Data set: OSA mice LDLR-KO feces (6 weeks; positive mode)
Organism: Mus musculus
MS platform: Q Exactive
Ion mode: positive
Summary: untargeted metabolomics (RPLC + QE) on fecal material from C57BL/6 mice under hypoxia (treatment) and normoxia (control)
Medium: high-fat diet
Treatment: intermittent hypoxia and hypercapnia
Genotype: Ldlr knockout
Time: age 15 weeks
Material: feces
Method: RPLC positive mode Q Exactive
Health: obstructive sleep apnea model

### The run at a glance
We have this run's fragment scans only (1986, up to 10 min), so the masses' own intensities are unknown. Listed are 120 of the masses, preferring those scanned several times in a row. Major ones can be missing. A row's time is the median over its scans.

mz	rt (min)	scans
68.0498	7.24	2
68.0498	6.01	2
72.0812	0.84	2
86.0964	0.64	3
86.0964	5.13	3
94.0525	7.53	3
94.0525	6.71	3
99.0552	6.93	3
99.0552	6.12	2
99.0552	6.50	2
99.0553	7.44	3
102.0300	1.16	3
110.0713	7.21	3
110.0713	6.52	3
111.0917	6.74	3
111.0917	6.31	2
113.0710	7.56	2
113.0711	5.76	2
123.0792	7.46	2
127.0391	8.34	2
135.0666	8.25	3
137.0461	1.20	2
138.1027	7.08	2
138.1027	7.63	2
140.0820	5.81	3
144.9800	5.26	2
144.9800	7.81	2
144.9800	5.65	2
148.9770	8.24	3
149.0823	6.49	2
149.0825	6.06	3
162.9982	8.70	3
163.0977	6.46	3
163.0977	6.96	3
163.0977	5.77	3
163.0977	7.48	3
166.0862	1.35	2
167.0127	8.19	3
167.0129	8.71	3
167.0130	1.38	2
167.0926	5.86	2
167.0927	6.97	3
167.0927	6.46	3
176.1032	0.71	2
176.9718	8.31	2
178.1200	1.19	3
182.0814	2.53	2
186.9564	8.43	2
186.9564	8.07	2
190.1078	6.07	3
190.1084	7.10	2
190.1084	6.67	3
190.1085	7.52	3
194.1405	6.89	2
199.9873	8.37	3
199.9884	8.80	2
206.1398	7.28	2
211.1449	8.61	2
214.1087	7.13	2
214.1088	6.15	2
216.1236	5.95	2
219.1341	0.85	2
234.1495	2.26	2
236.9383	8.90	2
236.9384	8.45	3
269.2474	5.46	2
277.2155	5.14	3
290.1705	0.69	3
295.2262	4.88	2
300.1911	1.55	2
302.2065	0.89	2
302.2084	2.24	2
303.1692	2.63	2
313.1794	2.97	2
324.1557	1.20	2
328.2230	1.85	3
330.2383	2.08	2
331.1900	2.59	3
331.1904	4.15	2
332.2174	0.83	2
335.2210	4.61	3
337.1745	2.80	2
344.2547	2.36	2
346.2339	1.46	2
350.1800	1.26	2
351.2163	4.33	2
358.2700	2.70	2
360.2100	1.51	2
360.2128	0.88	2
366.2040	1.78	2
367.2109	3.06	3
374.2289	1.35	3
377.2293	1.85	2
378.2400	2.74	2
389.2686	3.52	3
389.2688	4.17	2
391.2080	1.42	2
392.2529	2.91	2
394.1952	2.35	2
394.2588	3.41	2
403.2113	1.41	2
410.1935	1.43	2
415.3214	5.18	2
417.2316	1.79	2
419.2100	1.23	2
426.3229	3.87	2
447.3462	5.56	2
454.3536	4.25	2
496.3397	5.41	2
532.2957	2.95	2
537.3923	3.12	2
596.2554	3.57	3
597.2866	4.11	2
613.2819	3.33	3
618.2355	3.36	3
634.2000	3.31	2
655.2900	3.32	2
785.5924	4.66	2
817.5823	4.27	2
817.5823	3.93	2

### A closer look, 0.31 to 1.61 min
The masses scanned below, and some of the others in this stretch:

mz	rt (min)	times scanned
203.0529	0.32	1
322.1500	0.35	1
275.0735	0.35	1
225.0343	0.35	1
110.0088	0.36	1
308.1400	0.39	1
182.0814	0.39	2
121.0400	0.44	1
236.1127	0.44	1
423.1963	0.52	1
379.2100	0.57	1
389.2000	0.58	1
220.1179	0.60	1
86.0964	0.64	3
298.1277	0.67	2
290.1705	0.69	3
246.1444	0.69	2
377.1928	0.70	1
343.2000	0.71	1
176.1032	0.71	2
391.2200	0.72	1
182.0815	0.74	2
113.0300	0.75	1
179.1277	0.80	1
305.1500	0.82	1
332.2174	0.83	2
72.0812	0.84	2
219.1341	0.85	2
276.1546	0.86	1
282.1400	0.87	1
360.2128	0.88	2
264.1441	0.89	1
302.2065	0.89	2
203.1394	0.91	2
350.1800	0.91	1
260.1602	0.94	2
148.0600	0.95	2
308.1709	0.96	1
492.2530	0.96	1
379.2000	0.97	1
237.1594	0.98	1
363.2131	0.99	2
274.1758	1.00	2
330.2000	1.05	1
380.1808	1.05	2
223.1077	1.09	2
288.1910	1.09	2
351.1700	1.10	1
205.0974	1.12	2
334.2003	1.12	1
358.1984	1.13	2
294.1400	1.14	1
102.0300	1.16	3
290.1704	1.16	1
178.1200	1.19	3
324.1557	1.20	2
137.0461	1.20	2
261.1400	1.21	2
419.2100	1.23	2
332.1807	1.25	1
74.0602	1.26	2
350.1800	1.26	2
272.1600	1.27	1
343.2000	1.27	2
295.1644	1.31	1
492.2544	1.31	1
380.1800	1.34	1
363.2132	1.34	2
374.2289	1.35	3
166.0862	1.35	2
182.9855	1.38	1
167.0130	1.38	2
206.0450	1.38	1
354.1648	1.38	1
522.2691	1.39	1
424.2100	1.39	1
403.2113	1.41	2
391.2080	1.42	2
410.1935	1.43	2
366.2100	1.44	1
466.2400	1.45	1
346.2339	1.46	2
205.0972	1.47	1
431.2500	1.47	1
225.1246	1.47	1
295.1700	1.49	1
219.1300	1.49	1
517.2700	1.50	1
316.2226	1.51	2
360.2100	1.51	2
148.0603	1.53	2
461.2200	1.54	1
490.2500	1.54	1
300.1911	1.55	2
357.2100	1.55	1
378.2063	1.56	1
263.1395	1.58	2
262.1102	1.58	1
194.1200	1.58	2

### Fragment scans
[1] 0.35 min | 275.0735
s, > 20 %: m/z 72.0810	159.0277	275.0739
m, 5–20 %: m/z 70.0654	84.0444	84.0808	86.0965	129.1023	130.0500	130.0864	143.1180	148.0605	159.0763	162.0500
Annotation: Low-mass fragments fit 130.0500 C5H8NO3+, 84.0808 C5H10N+, 84.0444 C4H6NO+, 72.0810 C4H10N+, 70.0654 C4H8N+.

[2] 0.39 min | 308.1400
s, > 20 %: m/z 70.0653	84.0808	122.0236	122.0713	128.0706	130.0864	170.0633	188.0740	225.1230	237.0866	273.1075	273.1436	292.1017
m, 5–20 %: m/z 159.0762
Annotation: Low-mass fragments fit 159.0762 C6H11N2O3+, 84.0808 C5H10N+, 70.0653 C4H8N+.

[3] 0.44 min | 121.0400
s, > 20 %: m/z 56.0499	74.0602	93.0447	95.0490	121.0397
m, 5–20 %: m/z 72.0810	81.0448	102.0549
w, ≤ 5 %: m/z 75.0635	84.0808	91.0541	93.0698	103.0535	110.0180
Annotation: Precursor loses CO to 93.0447. Ion formula probably C6H5N2O+. The call may need more than this one scan.

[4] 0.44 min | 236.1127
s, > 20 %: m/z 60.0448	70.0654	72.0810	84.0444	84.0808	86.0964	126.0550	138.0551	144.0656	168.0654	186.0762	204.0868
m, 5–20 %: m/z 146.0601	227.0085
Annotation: Precursor loses CH4O to 204.0868. [M+H]+ of C9H17NO6; a weak lead is Methyl 2-acetamido-2-deoxy-glucopyranoside, COC1OC(CO)C(O)C(O)C1NC(C)=O or something close to it. Likely class: Organooxygen compounds.
Ranked candidates for C9H17NO6 [M+H]+:
- Methyl 2-acetamido-2-deoxy-glucopyranoside, COC1OC(CO)C(O)C(O)C1NC(C)=O, p=21%
- COC1C(O)C(CO)OC(O)C1NC(C)=O, p=3%
- something else, p=76%

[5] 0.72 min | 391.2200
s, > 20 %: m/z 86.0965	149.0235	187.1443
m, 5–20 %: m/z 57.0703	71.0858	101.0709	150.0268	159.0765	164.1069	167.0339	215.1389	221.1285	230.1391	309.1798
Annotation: Likely formula C16H30N4O7 ([M+H]+, ion C16H31N4O7+). Likely class: Polypeptides. A better scan would help confirm this.

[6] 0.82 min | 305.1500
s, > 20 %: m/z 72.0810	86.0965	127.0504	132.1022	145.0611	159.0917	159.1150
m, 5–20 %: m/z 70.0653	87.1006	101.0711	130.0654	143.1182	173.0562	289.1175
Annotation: Precursor loses C6H10O4 to 159.0917. Low-mass fragments fit 159.0917 C10H11N2+, 130.0654 C9H8N+, 86.0965 C5H12N+, 72.0810 C4H10N+, 70.0653 C4H8N+. Tentative formulas, best first: C16H21N2O4+, score 0.25.

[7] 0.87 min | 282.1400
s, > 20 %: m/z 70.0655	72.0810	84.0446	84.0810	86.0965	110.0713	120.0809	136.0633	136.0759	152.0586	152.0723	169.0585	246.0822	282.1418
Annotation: Likely formula C11H21N3O4 ([M+Na]+, ion C11H21N3NaO4+).

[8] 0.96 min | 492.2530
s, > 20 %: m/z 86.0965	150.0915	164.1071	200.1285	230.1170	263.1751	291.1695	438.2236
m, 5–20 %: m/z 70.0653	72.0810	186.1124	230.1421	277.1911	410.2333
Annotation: Precursor loses 3 H2O to 438.2236. Low-mass fragments fit 86.0965 C5H12N+, 72.0810 C4H10N+, 70.0653 C4H8N+.

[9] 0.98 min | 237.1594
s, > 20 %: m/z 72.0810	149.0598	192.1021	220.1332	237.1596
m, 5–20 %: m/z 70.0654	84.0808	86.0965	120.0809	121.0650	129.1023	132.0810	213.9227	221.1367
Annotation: Precursor loses NH3 to 220.1332, C2H7N to 192.1021. Tentatively N-(4-aminobutyl)-3-(4-hydroxyphenyl)propanimidic acid, NCCCCNC(=O)CCc1ccc(O)cc1 (C13H20N2O2, [M+H]+).
Ranked candidates for C13H20N2O2 [M+H]+:
- N-(4-aminobutyl)-3-(4-hydroxyphenyl)propanimidic acid, NCCCCNC(=O)CCc1ccc(O)cc1, p=61%
- N-(4-aminobutyl)-3-(2-hydroxyphenyl)propanamide, NCCCCNC(=O)CCc1ccccc1O, p=5%
- something else, p=34%

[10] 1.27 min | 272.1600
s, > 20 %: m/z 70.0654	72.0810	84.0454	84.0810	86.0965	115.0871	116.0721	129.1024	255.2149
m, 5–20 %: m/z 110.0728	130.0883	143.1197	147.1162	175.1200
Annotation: Fragments: 129.1024 C6H13N2O+, 86.0965 C5H12N+, 72.0810 C4H10N+, 70.0654 C4H8N+. Likely formula C12H21N3O4 ([M+H]+, ion C12H22N3O4+).
Ranked candidates for C12H21N3O4 [M+H]+:
- Gly-Val-Pro, CC(C)C(NC(=O)CN)C(=O)N1CCCC1C(=O)O, p=8%
- CCC(C)C(NC(N)=O)C(=O)N1CCCC1C(=O)O (in silico), p=3%
- something else, p=89%

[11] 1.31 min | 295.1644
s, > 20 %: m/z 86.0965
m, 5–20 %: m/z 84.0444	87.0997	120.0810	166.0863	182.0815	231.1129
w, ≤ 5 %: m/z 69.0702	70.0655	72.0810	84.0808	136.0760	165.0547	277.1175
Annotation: [M+H]+ of C15H22N2O4; a weak lead is H-Leu-Tyr-OH, CC(C)CC(N)C(=O)NC(Cc1ccc(O)cc1)C(=O)O or something close to it. Likely class: Carboxylic acids and derivatives.

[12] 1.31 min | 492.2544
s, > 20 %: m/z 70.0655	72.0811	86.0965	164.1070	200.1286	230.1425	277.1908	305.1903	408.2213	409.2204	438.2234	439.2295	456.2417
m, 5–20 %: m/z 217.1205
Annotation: Precursor loses 3 H2O to 438.2234. Low-mass fragments fit 86.0965 C5H12N+, 72.0811 C4H10N+, 70.0655 C4H8N+.

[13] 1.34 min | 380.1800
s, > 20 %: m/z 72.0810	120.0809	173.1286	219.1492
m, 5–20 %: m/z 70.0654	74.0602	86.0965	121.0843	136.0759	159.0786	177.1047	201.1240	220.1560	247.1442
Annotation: [M+H]+ of C18H25N3O6; probably Val-Phe-Asp, CC(C)C(N)C(=O)NC(Cc1ccccc1)C(=O)NC(CC(=O)O)C(=O)O or a near isomer.

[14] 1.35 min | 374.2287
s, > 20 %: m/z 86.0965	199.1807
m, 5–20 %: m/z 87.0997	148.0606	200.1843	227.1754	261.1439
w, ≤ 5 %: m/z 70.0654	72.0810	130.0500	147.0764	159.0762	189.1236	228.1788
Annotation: Assigned ions: 199.1807 C11H23N2O+, 86.0965 C5H12N+. [M+H]+ of C17H31N3O6; a weak lead is Ile-Ile-Glu, CCC(C)C(N)C(=O)NC(C(=O)NC(CCC(=O)O)C(=O)O)C(C)CC or something close to it.
Ranked candidates for C17H31N3O6 [M+H]+:
- Ile-Ile-Glu, CCC(C)C(N)C(=O)NC(C(=O)NC(CCC(=O)O)C(=O)O)C(C)CC, p=16%
- Leu-Leu-Glu, CC(C)CC(N)C(=O)NC(CC(C)C)C(=O)NC(CCC(=O)O)C(=O)O, p=10%
- Ile-Leu-Glu, CCC(C)C(N)C(=O)NC(CC(C)C)C(=O)NC(CCC(=O)O)C(=O)O, p=7%
- Leu-Ile-Glu, CCC(C)C(NC(=O)C(N)CC(C)C)C(=O)NC(CCC(=O)O)C(=O)O, p=5%
- something else, p=62%

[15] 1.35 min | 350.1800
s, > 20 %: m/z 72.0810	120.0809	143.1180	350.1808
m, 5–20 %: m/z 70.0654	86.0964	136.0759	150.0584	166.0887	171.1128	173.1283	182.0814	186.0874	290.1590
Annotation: Precursor loses C2H4O2 to 290.1590. Ion formula probably C15H28NO8+. A better scan would help confirm this.

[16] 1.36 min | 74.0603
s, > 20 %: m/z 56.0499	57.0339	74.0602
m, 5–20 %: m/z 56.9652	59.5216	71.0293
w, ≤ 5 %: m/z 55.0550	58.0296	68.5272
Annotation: Precursor loses NH3 to 57.0339, H2O to 56.0499. Ion formula C3H8NO+; adduct and structure open. May be an in-source fragment.

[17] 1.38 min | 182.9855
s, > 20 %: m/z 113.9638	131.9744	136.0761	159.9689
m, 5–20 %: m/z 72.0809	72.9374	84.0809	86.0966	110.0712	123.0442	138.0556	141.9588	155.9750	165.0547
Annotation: Probably not a sample metabolite as such: iron adduct ion, FeC5H7N2O2+.

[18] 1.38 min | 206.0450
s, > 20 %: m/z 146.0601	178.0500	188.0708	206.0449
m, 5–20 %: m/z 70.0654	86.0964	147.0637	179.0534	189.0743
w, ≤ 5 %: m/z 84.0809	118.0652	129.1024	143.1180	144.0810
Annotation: Precursor loses CO to 178.0500. [M+H]+ of C10H7NO4, probably xanthurenic acid, O=C(O)c1cc(O)c2cccc(O)c2n1. Likely class: Quinolines and derivatives.
Ranked candidates for C10H7NO4 [M+H]+:
- xanthurenic acid, O=C(O)c1cc(O)c2cccc(O)c2n1, p=75%
- something else, p=25%

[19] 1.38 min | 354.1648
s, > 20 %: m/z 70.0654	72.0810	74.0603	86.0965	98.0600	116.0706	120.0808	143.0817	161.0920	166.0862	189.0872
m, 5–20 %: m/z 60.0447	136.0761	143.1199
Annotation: [M+H]+ of C16H23N3O6; probably Ser-Thr-Phe, CC(O)C(NC(=O)C(N)CO)C(=O)NC(Cc1ccccc1)C(=O)O or a near isomer. Likely class: Polypeptides.

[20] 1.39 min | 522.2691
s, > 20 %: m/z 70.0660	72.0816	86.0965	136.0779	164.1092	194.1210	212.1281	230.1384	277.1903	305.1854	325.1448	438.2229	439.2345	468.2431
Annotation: Low-mass fragments fit 86.0965 C5H12N+, 72.0816 C4H10N+, 70.0660 C4H8N+.

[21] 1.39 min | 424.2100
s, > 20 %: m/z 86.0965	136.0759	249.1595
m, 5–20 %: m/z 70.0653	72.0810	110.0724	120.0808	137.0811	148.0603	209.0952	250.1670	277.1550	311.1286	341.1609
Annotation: [M+H]+ of C20H29N3O7; a weak lead is Tyr-Leu-Glu, CC(C)CC(NC(=O)C(N)Cc1ccc(O)cc1)C(=O)NC(CCC(=O)O)C(=O)O or something close to it. Likely class: Polypeptides.
Ranked candidates for C20H29N3O7 [M+H]+:
- Tyr-Leu-Glu, CC(C)CC(NC(=O)C(N)Cc1ccc(O)cc1)C(=O)NC(CCC(=O)O)C(=O)O, p=10%
- Leu-Tyr-Glu, CC(C)CC(N)C(=O)NC(Cc1ccc(O)cc1)C(=O)NC(CCC(=O)O)C(=O)O, p=4%
- Tyr-Ile-Glu, CCC(C)C(NC(=O)C(N)Cc1ccc(O)cc1)C(=O)NC(CCC(=O)O)C(=O)O, p=4%
- something else, p=82%

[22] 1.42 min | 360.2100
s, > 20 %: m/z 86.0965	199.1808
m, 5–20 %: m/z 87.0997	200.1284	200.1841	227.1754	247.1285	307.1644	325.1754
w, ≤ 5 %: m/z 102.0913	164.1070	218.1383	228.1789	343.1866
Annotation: Fragments: 307.1644 C16H23N2O4+, 247.1285 C10H19N2O5+, 227.1754 C12H23N2O2+, 200.1284 C10H18NO3+, 199.1808 C11H23N2O+, 86.0965 C5H12N+. [M+H]+ of C16H29N3O6; a weak lead is Leu-Leu-Asp, CC(C)CC(N)C(=O)NC(CC(C)C)C(=O)NC(CC(=O)O)C(=O)O or something close to it.
Ranked candidates for C16H29N3O6 [M+H]+:
- Leu-Leu-Asp, CC(C)CC(N)C(=O)NC(CC(C)C)C(=O)NC(CC(=O)O)C(=O)O, p=30%
- Leu-Ile-Asp, CCC(C)C(NC(=O)C(N)CC(C)C)C(=O)NC(CC(=O)O)C(=O)O, p=7%
- Ile-Leu-Asp, CCC(C)C(N)C(=O)NC(CC(C)C)C(=O)NC(CC(=O)O)C(=O)O, p=5%
- Ile-Ile-Asp, CCC(C)C(N)C(=O)NC(C(=O)NC(CC(=O)O)C(=O)O)C(C)CC, p=5%
- something else, p=53%

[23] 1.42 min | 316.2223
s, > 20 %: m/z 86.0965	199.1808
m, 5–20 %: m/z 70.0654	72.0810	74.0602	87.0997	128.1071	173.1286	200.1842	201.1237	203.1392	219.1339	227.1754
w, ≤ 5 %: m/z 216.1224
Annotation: Likely formula C15H29N3O4 ([M+H]+, ion C15H30N3O4+). A better scan would help confirm this.

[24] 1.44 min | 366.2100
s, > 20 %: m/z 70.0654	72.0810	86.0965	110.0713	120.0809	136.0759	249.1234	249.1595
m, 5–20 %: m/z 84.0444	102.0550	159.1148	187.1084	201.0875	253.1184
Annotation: Low-mass fragments fit 120.0809 C8H10N+, 102.0550 C4H8NO2+, 86.0965 C5H12N+, 72.0810 C4H10N+, 70.0654 C4H8N+.

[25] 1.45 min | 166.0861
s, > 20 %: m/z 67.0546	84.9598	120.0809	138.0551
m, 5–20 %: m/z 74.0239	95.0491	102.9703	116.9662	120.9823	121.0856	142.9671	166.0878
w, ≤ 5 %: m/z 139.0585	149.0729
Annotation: Precursor loses C2H4 to 138.0551, CH2O2 to 120.0809. [M+H]+ of C9H11NO2, probably Phenylalanine, NC(Cc1ccccc1)C(=O)O.
Ranked candidates for C9H11NO2 [M+H]+:
- Phenylalanine, NC(Cc1ccccc1)C(=O)O, p=71%
- 2-amino-2-cyclohepta-2,4,6-trien-1-ylacetic acid, NC(C(=O)O)C1C=CC=CC=C1, p=4%
- something else, p=25%

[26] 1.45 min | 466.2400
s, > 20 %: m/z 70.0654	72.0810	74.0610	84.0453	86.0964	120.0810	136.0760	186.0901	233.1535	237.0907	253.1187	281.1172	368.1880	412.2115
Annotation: Low-mass fragments fit 120.0810 C8H10N+, 86.0964 C5H12N+, 74.0610 C3H8NO+, 72.0810 C4H10N+, 70.0654 C4H8N+.

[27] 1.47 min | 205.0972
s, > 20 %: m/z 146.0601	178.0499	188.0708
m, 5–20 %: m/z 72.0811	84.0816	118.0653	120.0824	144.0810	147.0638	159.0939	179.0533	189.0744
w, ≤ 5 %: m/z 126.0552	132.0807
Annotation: Precursor loses NH3 to 188.0708. [M+H]+ of C11H12N2O2, probably Tryptophan, NC(Cc1c[nH]c2ccccc12)C(=O)O. Likely class: Indoles and derivatives.
Ranked candidates for C11H12N2O2 [M+H]+:
- Tryptophan, NC(Cc1c[nH]c2ccccc12)C(=O)O, p=88%
- something else, p=12%

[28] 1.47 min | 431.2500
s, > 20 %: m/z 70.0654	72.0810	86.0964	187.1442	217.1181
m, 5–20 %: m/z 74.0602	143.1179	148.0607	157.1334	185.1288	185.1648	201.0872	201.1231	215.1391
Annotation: Likely formula C19H34N4O7 ([M+H]+, ion C19H35N4O7+).

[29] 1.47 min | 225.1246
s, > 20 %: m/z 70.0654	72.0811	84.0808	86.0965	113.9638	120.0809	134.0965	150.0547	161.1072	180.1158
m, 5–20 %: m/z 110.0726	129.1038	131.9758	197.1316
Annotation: Ion formula probably C11H17N2O3+. A better scan would help confirm this.

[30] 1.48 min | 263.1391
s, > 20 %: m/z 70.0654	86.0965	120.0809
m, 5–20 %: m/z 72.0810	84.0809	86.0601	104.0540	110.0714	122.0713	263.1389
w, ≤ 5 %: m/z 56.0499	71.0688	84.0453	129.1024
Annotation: [M+H]+ of C14H18N2O3; a weak lead is Prolylyphenylalanine, O=C(O)C(Cc1ccccc1)NC(=O)C1CCCN1 or something close to it. Likely class: Carboxylic acids and derivatives.

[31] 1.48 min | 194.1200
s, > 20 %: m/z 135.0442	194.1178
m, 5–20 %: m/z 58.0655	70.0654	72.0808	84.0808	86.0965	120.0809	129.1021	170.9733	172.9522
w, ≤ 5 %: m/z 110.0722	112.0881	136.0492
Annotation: Low-mass fragments fit 86.0965 C5H12N+, 72.0808 C4H10N+, 58.0655 C3H8N+.

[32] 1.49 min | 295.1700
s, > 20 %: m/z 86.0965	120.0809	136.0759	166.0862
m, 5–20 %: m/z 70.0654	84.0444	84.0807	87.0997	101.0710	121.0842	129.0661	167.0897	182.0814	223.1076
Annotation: Low-mass fragments fit 120.0809 C8H10N+, 101.0710 C4H9N2O+, 86.0965 C5H12N+, 84.0444 C4H6NO+, 70.0654 C4H8N+.

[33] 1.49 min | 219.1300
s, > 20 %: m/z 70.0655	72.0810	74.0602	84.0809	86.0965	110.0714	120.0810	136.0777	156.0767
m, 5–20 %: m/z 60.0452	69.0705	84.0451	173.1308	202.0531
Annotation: Low-mass fragments fit 84.0451 C4H6NO+, 60.0452 C2H6NO+.

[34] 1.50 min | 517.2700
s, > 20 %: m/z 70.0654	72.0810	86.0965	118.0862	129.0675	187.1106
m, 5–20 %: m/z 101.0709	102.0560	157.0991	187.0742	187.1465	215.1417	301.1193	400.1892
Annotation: Low-mass fragments fit 118.0862 C5H12NO2+, 101.0709 C4H9N2O+, 86.0965 C5H12N+, 72.0810 C4H10N+, 70.0654 C4H8N+.

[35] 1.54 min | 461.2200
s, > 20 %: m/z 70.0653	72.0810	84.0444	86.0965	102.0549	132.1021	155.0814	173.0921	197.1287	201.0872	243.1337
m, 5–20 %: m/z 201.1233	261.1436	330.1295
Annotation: Low-mass fragments fit 102.0549 C4H8NO2+, 86.0965 C5H12N+, 84.0444 C4H6NO+, 72.0810 C4H10N+, 70.0653 C4H8N+.

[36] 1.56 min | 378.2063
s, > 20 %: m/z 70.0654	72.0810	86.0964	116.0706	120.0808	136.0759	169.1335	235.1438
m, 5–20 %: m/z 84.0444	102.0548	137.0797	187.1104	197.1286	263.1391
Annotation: Low-mass fragments fit 120.0808 C8H10N+, 116.0706 C5H10NO2+, 86.0964 C5H12N+, 72.0810 C4H10N+, 70.0654 C4H8N+.

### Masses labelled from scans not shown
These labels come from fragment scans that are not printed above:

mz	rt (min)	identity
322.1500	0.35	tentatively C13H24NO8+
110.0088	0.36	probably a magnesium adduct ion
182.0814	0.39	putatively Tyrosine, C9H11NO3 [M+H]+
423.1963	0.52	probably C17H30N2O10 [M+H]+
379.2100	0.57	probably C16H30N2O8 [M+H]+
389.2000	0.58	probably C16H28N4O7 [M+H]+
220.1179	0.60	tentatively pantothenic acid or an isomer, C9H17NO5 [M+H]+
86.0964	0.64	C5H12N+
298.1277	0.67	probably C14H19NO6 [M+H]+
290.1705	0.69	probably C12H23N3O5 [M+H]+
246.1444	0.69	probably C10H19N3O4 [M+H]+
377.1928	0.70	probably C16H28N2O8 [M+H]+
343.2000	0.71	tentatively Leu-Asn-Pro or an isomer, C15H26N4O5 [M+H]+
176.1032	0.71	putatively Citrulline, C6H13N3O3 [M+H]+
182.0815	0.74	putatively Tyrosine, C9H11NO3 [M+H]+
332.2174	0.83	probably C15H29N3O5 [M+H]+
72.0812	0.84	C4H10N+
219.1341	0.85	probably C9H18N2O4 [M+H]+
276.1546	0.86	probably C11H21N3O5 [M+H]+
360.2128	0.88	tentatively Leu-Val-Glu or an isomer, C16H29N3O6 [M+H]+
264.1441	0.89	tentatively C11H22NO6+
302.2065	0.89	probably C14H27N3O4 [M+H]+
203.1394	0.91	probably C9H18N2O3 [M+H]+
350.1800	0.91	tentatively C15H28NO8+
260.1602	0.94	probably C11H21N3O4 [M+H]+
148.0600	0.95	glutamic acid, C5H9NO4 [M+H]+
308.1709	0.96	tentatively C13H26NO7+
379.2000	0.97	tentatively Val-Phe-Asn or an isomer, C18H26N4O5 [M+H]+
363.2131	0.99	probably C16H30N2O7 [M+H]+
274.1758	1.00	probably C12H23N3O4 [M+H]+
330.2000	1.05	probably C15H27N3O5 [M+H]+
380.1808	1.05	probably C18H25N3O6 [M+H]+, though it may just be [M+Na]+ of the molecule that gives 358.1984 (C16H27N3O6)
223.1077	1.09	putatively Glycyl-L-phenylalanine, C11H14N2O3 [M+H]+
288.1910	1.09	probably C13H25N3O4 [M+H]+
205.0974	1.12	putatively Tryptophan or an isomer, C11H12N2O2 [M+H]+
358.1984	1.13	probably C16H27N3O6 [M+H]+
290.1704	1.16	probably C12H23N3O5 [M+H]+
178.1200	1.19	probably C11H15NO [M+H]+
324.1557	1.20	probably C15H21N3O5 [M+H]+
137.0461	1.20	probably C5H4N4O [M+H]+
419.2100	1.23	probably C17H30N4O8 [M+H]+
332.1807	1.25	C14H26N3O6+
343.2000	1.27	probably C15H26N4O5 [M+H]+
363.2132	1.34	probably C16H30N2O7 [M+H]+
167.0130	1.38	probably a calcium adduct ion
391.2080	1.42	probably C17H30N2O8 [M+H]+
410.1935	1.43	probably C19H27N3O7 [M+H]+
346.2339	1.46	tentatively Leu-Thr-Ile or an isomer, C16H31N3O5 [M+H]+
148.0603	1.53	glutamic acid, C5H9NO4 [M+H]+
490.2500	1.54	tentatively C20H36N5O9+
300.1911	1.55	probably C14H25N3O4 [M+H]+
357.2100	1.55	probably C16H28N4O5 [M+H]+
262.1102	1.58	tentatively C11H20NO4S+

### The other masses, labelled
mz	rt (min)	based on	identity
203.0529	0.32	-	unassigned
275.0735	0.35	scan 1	unassigned
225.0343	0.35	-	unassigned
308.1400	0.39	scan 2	unassigned
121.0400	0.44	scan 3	tentatively C6H5N2O+
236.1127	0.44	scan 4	tentatively Methyl 2-acetamido-2-deoxy-glucopyranoside or an isomer, C9H17NO6 [M+H]+
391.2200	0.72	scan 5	probably C16H30N4O7 [M+H]+
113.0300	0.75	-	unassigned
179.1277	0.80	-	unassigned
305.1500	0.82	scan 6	unassigned
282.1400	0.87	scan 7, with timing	probably [M+Na]+ of the molecule that gives 260.1602 (C11H21N3O4)
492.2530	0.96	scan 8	unassigned
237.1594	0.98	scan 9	tentatively N-(4-aminobutyl)-3-(4-hydroxyphenyl)propanimidic acid, C13H20N2O2 [M+H]+
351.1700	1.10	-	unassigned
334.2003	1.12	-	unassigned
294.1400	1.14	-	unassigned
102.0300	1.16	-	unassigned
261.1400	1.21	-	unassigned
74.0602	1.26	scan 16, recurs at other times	C3H8NO+ (perhaps background, or a peak's tail)
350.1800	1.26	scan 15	tentatively C15H28NO8+
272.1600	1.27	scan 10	probably C12H21N3O4 [M+H]+
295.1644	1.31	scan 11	tentatively H-Leu-Tyr-OH or an isomer, C15H22N2O4 [M+H]+
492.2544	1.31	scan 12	unassigned
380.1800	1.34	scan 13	likely Val-Phe-Asp or an isomer, C18H25N3O6 [M+H]+
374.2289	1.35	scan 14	tentatively Ile-Ile-Glu or an isomer, C17H31N3O6 [M+H]+
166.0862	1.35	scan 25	likely Phenylalanine, C9H11NO2 [M+H]+
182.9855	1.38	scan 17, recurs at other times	probably an iron adduct ion (perhaps background, or a peak's tail)
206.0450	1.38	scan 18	likely xanthurenic acid, C10H7NO4 [M+H]+
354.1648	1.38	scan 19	likely Ser-Thr-Phe or an isomer, C16H23N3O6 [M+H]+
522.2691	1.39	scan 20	unassigned
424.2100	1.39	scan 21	tentatively Tyr-Leu-Glu or an isomer, C20H29N3O7 [M+H]+
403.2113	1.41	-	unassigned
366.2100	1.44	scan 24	unassigned
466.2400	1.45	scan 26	unassigned
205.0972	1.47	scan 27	likely Tryptophan, C11H12N2O2 [M+H]+
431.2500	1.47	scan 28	probably C19H34N4O7 [M+H]+
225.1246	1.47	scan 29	tentatively C11H17N2O3+
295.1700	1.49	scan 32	unassigned
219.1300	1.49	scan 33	unassigned
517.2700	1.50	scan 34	unassigned
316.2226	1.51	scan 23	probably C15H29N3O4 [M+H]+
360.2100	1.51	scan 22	tentatively Leu-Leu-Asp or an isomer, C16H29N3O6 [M+H]+
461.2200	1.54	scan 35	unassigned
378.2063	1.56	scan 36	unassigned
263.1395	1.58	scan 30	tentatively Prolylyphenylalanine or an isomer, C14H18N2O3 [M+H]+
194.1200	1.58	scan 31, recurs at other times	unassigned (perhaps background, or a peak's tail)

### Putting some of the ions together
- At 0.94 min, 2 masses probably come from one molecule, C11H21N3O4: 260.1602 [M+H]+ and 282.1400 [M+Na]+.